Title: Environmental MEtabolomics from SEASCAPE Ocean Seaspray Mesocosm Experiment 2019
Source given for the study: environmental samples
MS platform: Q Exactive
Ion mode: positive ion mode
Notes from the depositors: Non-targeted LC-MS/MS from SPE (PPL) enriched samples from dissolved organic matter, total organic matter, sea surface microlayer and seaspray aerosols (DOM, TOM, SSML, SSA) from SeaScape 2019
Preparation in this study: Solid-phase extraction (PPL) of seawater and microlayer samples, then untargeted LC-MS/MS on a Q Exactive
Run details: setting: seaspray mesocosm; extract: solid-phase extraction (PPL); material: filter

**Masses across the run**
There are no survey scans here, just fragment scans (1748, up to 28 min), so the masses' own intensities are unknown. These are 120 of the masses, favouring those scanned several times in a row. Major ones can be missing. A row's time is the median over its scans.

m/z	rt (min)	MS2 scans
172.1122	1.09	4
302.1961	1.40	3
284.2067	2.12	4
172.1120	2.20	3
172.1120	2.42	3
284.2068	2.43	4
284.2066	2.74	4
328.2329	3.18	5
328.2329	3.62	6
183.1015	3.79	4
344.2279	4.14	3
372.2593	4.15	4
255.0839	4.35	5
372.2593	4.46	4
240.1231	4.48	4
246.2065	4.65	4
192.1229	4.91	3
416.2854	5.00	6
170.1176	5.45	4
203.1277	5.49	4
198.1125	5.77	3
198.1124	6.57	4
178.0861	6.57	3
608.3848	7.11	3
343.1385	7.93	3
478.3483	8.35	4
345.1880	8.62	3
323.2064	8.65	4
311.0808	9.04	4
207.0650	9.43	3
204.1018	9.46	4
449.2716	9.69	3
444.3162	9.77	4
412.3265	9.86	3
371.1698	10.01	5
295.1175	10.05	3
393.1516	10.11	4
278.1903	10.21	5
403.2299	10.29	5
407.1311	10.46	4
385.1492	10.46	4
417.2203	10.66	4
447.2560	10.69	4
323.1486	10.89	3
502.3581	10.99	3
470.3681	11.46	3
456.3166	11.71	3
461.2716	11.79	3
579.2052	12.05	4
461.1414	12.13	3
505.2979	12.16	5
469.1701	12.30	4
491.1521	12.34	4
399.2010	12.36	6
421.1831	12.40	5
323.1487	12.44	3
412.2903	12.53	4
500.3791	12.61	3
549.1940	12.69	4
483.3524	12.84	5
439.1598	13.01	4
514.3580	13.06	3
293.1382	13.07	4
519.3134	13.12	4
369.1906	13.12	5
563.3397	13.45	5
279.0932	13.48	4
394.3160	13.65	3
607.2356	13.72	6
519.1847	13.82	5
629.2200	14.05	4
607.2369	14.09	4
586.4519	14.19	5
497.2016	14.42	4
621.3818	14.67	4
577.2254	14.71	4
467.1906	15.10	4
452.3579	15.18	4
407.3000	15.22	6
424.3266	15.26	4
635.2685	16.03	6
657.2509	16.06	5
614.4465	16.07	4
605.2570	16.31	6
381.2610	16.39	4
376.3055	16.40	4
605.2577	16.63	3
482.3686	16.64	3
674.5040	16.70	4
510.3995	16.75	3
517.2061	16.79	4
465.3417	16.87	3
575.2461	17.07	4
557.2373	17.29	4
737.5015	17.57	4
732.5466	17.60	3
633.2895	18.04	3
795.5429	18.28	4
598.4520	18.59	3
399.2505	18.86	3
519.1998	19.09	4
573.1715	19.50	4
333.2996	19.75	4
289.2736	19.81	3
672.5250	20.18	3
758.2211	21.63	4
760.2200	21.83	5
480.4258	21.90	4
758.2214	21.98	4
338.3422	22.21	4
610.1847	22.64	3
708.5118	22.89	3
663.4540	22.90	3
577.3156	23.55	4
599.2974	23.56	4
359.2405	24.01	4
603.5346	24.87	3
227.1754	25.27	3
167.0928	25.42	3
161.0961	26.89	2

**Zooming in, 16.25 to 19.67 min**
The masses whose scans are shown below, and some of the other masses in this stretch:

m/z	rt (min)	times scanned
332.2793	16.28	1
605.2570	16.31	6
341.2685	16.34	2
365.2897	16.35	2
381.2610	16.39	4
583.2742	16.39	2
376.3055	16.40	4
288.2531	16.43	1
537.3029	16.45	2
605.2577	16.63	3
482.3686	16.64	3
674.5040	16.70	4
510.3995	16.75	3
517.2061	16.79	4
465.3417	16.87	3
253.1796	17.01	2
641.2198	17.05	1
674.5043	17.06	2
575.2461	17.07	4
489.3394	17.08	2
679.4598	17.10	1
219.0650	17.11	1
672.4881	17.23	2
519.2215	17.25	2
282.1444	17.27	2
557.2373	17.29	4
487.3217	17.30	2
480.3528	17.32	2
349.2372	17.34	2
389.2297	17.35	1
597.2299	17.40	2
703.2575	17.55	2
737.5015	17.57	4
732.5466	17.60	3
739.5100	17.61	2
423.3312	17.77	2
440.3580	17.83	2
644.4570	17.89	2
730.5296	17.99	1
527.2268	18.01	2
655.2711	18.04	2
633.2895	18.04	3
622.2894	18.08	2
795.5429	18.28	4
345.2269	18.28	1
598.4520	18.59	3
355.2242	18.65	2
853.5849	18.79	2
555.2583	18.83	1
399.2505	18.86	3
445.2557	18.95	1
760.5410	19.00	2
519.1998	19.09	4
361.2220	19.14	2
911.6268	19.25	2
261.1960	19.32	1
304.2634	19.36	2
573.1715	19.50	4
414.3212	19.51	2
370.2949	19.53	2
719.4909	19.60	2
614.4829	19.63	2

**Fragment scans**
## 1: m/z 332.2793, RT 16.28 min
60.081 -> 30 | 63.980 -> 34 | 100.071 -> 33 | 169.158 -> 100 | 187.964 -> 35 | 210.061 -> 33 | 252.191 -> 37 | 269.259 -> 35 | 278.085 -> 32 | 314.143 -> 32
C18H38NO4+; most likely C18H37NO4 as [M+H]+. No structure assigned.

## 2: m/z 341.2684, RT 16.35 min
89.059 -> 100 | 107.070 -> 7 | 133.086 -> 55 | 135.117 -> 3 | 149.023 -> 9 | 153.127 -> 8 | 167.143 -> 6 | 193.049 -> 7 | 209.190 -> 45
C20H37O4+; most likely C20H36O4 as [M+H]+. No structure assigned. Confidence 0.85.
Peak formulas, by exact mass: 209.190 C14H25O+ (loss of C6H12O3) | 167.143 C11H19O+ (loss of C9H18O3) | 153.127 C10H17O+ (loss of C10H20O3) | 107.070 C4H11O3+

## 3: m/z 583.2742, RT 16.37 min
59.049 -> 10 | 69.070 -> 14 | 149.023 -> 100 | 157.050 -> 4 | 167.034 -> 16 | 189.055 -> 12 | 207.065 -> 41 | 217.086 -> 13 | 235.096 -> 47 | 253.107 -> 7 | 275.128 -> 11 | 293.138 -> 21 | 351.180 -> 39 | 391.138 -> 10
C29H43O12+; most likely C29H42O12 as [M+H]+. No structure assigned. Another ion of the same compound would help confirm this. Confidence 0.87.
Peak formulas, by exact mass: 391.138 C20H23O8+ (loss of C9H20O4) | 351.180 C19H27O6+ | 293.138 C16H21O5+ | 275.128 C16H19O4+ | 253.107 C13H17O5+ | 235.096 C13H15O4+ | 217.086 C13H13O3+ | 207.065 C11H11O4+ | 189.055 C11H9O3+ | 167.034 C8H7O4+ | 149.023 C8H5O3+ | 69.070 C5H9+ | 59.049 C3H7O+

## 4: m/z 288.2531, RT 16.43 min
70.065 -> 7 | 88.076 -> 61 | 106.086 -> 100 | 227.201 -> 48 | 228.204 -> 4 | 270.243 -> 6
C16H33NO3, seen as [M+H]+. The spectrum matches Lauryl diethanolamide, CCCCCCCCCCCC(=O)N(CCO)CCO (MSI level 2). Chain isomers are possible. Class: Lipids and lipid-like molecules / Fatty Acyls.
Peak formulas, by exact mass: 270.243 C16H32NO2+ (loss of H2O) | 227.201 C14H27O2+ (loss of C2H7NO) | 106.086 C4H12NO2+ (loss of C12H22O) | 88.076 C4H10NO+ | 70.065 C4H8N+

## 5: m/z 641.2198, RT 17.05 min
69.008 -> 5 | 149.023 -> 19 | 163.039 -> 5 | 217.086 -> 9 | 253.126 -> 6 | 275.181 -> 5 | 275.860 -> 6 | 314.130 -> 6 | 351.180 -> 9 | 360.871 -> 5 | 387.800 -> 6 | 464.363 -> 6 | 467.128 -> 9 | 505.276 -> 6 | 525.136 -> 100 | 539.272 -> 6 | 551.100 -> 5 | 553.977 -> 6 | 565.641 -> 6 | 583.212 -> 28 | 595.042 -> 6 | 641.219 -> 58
C31H38NaO13+; most likely C31H38O13 as [M+Na]+. No structure assigned. Confidence 0.78.
Peak formulas, by exact mass: 641.219 C31H38NaO13+ (precursor) | 525.136 C25H26NaO11+ (loss of C6H12O2) | 351.180 C19H27O6+ | 217.086 C13H13O3+ | 163.039 C9H7O3+ | 149.023 C8H5O3+

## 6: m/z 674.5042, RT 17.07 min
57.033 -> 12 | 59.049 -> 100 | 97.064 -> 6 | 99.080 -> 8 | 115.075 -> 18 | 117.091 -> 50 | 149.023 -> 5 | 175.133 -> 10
Best structure, with high confidence: PPG (11), CC(O)COC(C)COC(C)COC(C)COC(C)COC(C)COC(C)COC(C)COC(C)COC(C)COC(C)CO (C33H68O12, [M+NH4]+). Confidence 0.94. Likely class: Organooxygen compounds.
Peak formulas, by exact mass: 175.133 C9H19O3+ | 149.023 C8H5O3+ | 117.091 C6H13O2+ | 115.075 C6H11O2+ | 99.080 C6H11O+ | 97.064 C6H9O+ | 59.049 C3H7O+ | 57.033 C3H5O+
Ranked candidates for C33H68O12 [M+NH4]+: PPG (11), CC(O)COC(C)COC(C)COC(C)COC(C)COC(C)COC(C)COC(C)COC(C)COC(C)COC(C)CO, p=0.94 | not listed, p=0.06

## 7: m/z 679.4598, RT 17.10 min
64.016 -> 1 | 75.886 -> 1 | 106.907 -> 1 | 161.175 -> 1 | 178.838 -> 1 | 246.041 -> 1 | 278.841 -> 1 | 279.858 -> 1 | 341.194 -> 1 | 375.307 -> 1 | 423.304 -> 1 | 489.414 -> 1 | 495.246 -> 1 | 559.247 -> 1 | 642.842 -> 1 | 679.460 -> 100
Comes out with scan 6, and the two masses fit one molecule, C33H68O12, as [M+NH4]+ there and [M+Na]+ here. The ion is then C33H68NaO12+.

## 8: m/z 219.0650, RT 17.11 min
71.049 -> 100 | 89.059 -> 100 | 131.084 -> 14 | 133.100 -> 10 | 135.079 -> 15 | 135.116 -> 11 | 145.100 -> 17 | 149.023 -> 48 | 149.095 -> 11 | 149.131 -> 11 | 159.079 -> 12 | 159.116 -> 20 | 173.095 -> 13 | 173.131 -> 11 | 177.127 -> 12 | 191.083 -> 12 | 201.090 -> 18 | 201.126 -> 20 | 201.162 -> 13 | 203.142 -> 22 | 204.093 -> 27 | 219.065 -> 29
Best ion formula, uncertain: C12H11O4+.

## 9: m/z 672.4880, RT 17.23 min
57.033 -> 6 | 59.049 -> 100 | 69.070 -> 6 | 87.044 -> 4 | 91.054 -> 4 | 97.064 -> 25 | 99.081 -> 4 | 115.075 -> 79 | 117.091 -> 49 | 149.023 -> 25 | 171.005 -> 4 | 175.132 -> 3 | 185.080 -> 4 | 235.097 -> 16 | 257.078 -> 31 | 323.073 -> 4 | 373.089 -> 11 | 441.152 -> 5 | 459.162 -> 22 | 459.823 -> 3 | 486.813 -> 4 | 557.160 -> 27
C33H70NO12+; most likely C33H66O12 as [M+NH4]+. No structure assigned. Confidence 0.89.
Peak formulas, by exact mass: 185.080 C9H13O4+ | 149.023 C8H5O3+ | 117.091 C6H13O2+ | 115.075 C6H11O2+ | 97.064 C6H9O+ | 69.070 C5H9+ | 59.049 C3H7O+ | 57.033 C3H5O+
Ranked candidates: CC(O)COC(C)COC(C)COC(C)COC(C)COC(C)COC(C)COC(C)COC(C)COC(C)COCC1CO1 as [M+NH4]+ (in silico), p=0.15 | CC(O)COC(C)COC(C)COCCN(CCOCC(C)OCC(C)OCC(C)O)CCOC(C)COC(C)COC(C)CO as [M+H]+, p=0.13 | not listed, p=0.72

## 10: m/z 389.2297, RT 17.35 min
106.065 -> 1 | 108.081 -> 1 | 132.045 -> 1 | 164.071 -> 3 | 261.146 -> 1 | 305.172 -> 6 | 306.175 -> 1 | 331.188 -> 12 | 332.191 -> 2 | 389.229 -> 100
Best ion formula, uncertain: C21H34NaO5+. Confidence 0.68.
Peak formulas, by exact mass: 389.229 C21H34NaO5+ (precursor) | 331.188 C18H28NaO4+ (loss of C3H6O) | 305.172 C16H26NaO4+ (loss of C5H8O) | 261.146 C14H22NaO3+ (loss of C7H12O2)

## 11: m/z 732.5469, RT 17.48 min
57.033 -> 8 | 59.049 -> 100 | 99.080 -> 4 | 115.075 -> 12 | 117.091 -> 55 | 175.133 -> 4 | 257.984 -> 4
Best structure, with high confidence: PPG (12), CC(O)COC(C)COC(C)COC(C)COC(C)COC(C)COC(C)COC(C)COC(C)COC(C)COC(C)COC(C)CO (C36H74O13, [M+NH4]+). Confidence 0.95. Likely class: Organooxygen compounds.
Peak formulas, by exact mass: 175.133 C9H19O3+ | 117.091 C6H13O2+ | 115.075 C6H11O2+ | 99.080 C6H11O+ | 59.049 C3H7O+ | 57.033 C3H5O+
Ranked candidates for C36H74O13 [M+NH4]+: PPG (12), CC(O)COC(C)COC(C)COC(C)COC(C)COC(C)COC(C)COC(C)COC(C)COC(C)COC(C)COC(C)CO, p=0.95 | not listed, p=0.05

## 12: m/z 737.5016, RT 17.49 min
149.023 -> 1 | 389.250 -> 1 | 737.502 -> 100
Elutes with scan 11, and together they fit one molecule, C36H74O13, as [M+NH4]+ there and [M+Na]+ here. Likely PPG (12), CC(O)COC(C)COC(C)COC(C)COC(C)COC(C)COC(C)COC(C)COC(C)COC(C)COC(C)COC(C)CO (C36H74O13, [M+Na]+). Confidence 0.88. Likely class: Organooxygen compounds. Another ion of the same compound would help confirm this.
Peak formulas, by exact mass: 737.502 C36H74NaO13+ (precursor) | 389.250 C18H38NaO7+ | 149.023 C8H5O3+

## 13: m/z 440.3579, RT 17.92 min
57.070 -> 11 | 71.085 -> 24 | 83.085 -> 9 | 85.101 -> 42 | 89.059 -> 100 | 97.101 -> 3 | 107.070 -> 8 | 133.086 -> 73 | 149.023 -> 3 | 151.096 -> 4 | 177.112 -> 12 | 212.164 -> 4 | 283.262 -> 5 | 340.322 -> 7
[M+NH4]+ of C22H46O7; a weak lead is CCCCCCCCCCOCCOCCOCCOCCOCCOCCO or something close to it. Confidence 0.52. Likely class: Organooxygen compounds.
Peak formulas, by exact mass: 212.164 C12H22NO2+ | 177.112 C8H17O4+ | 133.086 C6H13O3+ | 107.070 C4H11O3+ | 89.059 C4H9O2+ | 85.101 C6H13+ | 83.085 C6H11+ | 71.085 C5H11+ | 57.070 C4H9+
Ranked candidates for C22H46O7 [M+NH4]+: CCCCCCCCCCOCCOCCOCCOCCOCCOCCO, p=0.47 | CC(C)CCCCCCCOCCOCCOCCOCCOCCOCCO, p=0.06 | not listed, p=0.47

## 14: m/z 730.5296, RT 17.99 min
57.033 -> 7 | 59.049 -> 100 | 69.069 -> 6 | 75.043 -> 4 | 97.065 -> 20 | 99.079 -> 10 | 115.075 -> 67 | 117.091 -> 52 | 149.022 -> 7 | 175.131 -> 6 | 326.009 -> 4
Best ion formula, uncertain: C36H76NO13+. Confidence 0.67.
Peak formulas, by exact mass: 149.022 C8H5O3+ | 117.091 C6H13O2+ | 115.075 C6H11O2+ | 99.079 C6H11O+ | 97.065 C6H9O+ | 69.069 C5H9+ | 59.049 C3H7O+ | 57.033 C3H5O+
Ranked candidates for C36H72O13 [M+NH4]+: CC(O)COC(C)COC(C)COC(C)COC(C)COC(C)COC(C)COC(C)COC(C)COC(C)COC(C)COCC1CO1 (in silico), p=0.12 | not listed, p=0.88

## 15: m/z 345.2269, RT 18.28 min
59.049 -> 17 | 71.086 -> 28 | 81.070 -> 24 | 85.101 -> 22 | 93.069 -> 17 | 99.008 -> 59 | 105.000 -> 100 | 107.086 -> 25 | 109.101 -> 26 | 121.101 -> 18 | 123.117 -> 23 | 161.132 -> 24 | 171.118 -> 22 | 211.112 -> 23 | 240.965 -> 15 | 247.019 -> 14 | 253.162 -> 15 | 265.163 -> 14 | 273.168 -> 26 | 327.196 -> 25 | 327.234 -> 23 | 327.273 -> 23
Best ion formula, uncertain: C18H33O6+.

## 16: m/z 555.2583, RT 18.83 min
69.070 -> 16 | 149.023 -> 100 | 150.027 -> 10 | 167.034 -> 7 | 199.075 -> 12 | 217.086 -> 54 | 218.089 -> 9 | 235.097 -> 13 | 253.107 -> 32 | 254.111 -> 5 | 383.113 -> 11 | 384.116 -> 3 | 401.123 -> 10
Best ion formula, uncertain: C31H39O9+. Another ion of the same compound would help confirm this. Confidence 0.65.
Peak formulas, by exact mass: 401.123 C21H21O8+ (loss of C10H18O) | 383.113 C21H19O7+ (loss of C10H20O2) | 253.107 C13H17O5+ | 235.097 C13H15O4+ | 217.086 C13H13O3+ | 199.075 C13H11O2+ | 167.034 C8H7O4+ | 149.023 C8H5O3+ | 69.070 C5H9+

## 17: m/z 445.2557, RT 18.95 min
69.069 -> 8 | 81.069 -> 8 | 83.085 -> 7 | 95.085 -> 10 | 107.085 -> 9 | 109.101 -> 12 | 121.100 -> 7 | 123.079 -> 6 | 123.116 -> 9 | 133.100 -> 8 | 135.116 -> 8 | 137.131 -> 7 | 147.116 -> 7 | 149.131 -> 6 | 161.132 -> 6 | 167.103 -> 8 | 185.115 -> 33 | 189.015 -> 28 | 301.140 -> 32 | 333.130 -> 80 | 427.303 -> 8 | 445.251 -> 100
By mass alone: 161.132 C12H17+, 147.116 C11H15+, 109.101 C8H13+.

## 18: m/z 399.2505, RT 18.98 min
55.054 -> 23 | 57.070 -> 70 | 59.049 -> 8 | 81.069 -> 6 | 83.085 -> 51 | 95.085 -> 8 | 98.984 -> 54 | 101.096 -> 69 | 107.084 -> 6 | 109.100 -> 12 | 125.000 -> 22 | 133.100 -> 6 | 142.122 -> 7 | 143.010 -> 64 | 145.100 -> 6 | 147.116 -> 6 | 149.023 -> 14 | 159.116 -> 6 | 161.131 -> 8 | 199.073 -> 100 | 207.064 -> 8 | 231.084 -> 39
C18H39O7P, [M+H]+: Tri(butoxyethyl)phosphate or an isomer (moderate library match). CCCCOCCOP(=O)(OCCOCCCC)OCCOCCCC.
Peak formulas, by exact mass: 199.073 C6H16O5P+ | 143.010 C2H8O5P+ | 125.000 C2H6O4P+ | 101.096 C6H13O+ | 98.984 H4O4P+ | 83.085 C6H11+ | 59.049 C3H7O+ | 57.070 C4H9+ | 55.054 C4H7+

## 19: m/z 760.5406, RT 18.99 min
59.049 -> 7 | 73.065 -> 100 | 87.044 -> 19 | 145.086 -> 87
By mass alone: 145.086 C7H13O3+, 87.044 C4H7O2+, 73.065 C4H9O+, 59.049 C3H7O+.

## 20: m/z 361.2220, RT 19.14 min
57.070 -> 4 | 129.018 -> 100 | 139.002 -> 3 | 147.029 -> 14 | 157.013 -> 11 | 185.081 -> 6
Likely Tributyl citrate, CCCCOC(=O)CC(O)(CC(=O)OCCCC)C(=O)OCCCC (C18H32O7, [M+H]+). Confidence 0.81. Likely class: Carboxylic acids and derivatives.
Peak formulas, by exact mass: 185.081 C9H13O4+ (loss of C9H20O3) | 157.013 C6H5O5+ | 147.029 C5H7O5+ | 129.018 C5H5O4+
Ranked candidates for C18H32O7 [M+H]+: Tributyl citrate, CCCCOC(=O)CC(O)(CC(=O)OCCCC)C(=O)OCCCC, p=0.81 | tris(2-methylpropyl) 2-hydroxypropane-1,2,3-tricarboxylate, CC(C)COC(=O)CC(O)(CC(=O)OCC(C)C)C(=O)OCC(C)C, p=0.05 | not listed, p=0.14

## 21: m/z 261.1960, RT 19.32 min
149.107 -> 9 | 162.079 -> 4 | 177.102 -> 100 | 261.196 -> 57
Composition C16H25N2O+; not identified further. Confidence 0.98.
Peak formulas, by exact mass: 261.196 C16H25N2O+ (precursor) | 177.102 C10H13N2O+ (loss of C6H12) | 149.107 C9H13N2+ (loss of C7H12O)

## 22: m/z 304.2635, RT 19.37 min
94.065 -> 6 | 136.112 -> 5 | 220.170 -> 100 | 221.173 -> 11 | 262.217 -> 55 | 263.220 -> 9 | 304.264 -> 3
C20H34NO+; most likely C20H33NO as [M+H]+. No structure assigned. Confidence 0.99. Likely class: Benzene and substituted derivatives.
Peak formulas, by exact mass: 304.264 C20H34NO+ (precursor) | 262.217 C17H28NO+ (loss of C3H6) | 220.170 C14H22NO+ (loss of C6H12) | 136.112 C9H14N+ (loss of C11H20O) | 94.065 C6H8N+
Ranked candidates for C20H33NO [M+H]+: CCCCCCCC(=O)Nc1c(C(C)C)cccc1C(C)C (in silico), p=0.16 | not listed, p=0.84

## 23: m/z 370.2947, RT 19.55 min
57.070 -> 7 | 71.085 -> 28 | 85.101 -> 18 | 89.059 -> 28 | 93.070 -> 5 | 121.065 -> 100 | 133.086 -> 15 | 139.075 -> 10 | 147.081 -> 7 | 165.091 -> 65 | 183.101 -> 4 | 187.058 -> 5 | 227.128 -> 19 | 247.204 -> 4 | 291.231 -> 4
C21H40NO4+; most likely C21H36O4 as [M+NH4]+. No structure assigned. Confidence 0.96. Likely class: Phenol ethers.
Peak formulas, by exact mass: 227.128 C12H19O4+ (loss of C9H21N) | 165.091 C10H13O2+ | 147.081 C10H11O+ | 139.075 C8H11O2+ | 121.065 C8H9O+ | 93.070 C7H9+ | 85.101 C6H13+ | 71.085 C5H11+ | 57.070 C4H9+
Ranked candidates for C21H36O4 [M+NH4]+: CCCCCCC(C)(C)c1ccc(OCCOCCOCCO)cc1, p=0.29 | not listed, p=0.71

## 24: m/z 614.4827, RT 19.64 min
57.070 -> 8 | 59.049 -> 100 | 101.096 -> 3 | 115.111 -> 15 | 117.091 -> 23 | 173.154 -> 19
C31H68NO10+; most likely C31H64O10 as [M+NH4]+. No structure assigned. Confidence 0.94. Likely class: Organooxygen compounds.
Peak formulas, by exact mass: 173.154 C10H21O2+ | 117.091 C6H13O2+ | 115.111 C7H15O+ | 59.049 C3H7O+ | 57.070 C4H9+
Ranked candidates for C31H64O10 [M+NH4]+: CCCCOCC(C)OCC(C)OCC(C)OCC(C)OCC(C)OCC(C)OCC(C)OCC(C)OCC(C)O, p=0.46 | CCCCOC(C)COC(C)COC(C)COC(C)COC(C)COC(C)COC(C)COC(C)COC(C)CO, p=0.09 | not listed, p=0.45

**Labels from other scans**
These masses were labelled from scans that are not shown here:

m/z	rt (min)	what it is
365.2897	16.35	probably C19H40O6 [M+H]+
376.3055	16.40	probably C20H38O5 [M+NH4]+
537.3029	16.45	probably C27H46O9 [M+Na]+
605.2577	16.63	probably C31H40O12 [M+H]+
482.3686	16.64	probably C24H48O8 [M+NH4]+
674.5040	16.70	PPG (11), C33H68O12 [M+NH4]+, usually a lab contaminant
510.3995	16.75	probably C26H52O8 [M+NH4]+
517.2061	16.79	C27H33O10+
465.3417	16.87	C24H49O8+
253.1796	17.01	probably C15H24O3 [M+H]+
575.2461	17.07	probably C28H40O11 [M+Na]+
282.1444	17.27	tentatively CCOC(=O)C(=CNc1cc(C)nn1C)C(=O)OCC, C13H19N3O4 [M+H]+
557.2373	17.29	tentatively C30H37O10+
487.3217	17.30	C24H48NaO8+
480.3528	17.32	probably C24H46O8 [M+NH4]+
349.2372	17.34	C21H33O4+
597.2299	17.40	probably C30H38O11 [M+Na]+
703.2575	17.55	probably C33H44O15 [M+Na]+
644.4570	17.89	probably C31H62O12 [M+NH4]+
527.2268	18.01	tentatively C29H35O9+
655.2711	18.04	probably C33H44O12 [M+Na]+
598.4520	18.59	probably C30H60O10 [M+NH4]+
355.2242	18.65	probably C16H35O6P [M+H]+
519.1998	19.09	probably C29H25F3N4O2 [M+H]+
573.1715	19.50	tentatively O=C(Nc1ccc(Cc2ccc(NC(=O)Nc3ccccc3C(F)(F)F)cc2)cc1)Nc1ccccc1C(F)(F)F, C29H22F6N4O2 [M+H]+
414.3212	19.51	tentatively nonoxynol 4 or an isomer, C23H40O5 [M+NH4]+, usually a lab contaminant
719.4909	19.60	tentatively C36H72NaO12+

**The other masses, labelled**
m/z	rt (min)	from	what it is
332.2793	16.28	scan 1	probably C18H37NO4 [M+H]+
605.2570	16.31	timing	probably [M+Na]+ of the molecule that gives 583.2742 (C29H42O12)
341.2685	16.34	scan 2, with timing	probably [M+H-H2O]+ of the molecule that gives 376.3055 (C20H38O5)
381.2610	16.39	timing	probably [M+Na]+ of the molecule that gives 376.3055 (C20H38O5)
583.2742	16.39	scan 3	probably C29H42O12 [M+H]+
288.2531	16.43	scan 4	putatively Lauryl diethanolamide or an isomer, C16H33NO3 [M+H]+, usually a lab contaminant
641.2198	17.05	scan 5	probably C31H38O13 [M+Na]+
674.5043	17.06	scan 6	PPG (11), C33H68O12 [M+NH4]+, usually a lab contaminant
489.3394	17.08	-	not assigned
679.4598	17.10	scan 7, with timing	probably [M+Na]+ of the molecule that gives 674.5043 (PPG (11)), usually a lab contaminant
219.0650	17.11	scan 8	tentatively C12H11O4+
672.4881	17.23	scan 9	probably C33H66O12 [M+NH4]+
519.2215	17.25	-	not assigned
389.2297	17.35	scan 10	tentatively C21H34NaO5+
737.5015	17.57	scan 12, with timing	probably [M+Na]+ of the molecule that gives 732.5466 (PPG (12)), usually a lab contaminant
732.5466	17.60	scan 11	PPG (12), C36H74O13 [M+NH4]+, usually a lab contaminant
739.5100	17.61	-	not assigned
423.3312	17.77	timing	probably [M+H]+ of the molecule that gives 440.3580 (tentatively CCCCCCCCCCOCCOCCOCCOCCOCCOCCO or an isomer), usually a lab contaminant
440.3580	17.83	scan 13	tentatively CCCCCCCCCCOCCOCCOCCOCCOCCOCCO or an isomer, C22H46O7 [M+NH4]+, usually a lab contaminant
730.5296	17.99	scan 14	tentatively C36H76NO13+
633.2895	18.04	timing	probably [M+H]+ of the molecule that gives 655.2711 (C33H44O12)
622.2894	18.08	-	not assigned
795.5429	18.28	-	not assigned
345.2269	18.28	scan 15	tentatively C18H33O6+
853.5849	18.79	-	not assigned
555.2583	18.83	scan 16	tentatively C31H39O9+
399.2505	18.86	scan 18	tentatively Tri(butoxyethyl)phosphate or an isomer, C18H39O7P [M+H]+, usually a lab contaminant
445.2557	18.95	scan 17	not assigned
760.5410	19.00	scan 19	not assigned
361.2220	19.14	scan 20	likely Tributyl citrate, C18H32O7 [M+H]+, usually a lab contaminant
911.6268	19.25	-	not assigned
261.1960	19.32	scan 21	C16H25N2O+
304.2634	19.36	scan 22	probably C20H33NO [M+H]+
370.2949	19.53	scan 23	probably C21H36O4 [M+NH4]+
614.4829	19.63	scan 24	probably C31H64O10 [M+NH4]+

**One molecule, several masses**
- At 16.39 min, 2 masses probably come from one molecule, C29H42O12: 583.2742 [M+H]+ and 605.2570 [M+Na]+.
- At 16.40 min, 3 masses probably come from one molecule, C20H38O5: 376.3055 [M+NH4]+, 381.2610 [M+Na]+ and 341.2685 [M+H-H2O]+.
- At 17.06 min, 2 masses probably come from one molecule, PPG (11) (C33H68O12), usually a lab contaminant: 674.5043 [M+NH4]+ and 679.4598 [M+Na]+.
- At 17.60 min, 2 masses probably come from one molecule, PPG (12) (C36H74O13), usually a lab contaminant: 732.5466 [M+NH4]+ and 737.5015 [M+Na]+.
- At 17.83 min, 2 masses probably come from one molecule, tentatively CCCCCCCCCCOCCOCCOCCOCCOCCOCCO or an isomer (C22H46O7), usually a lab contaminant: 440.3580 [M+NH4]+ and 423.3312 [M+H]+.
- At 18.04 min, 2 masses probably come from one molecule, C33H44O12: 655.2711 [M+Na]+ and 633.2895 [M+H]+.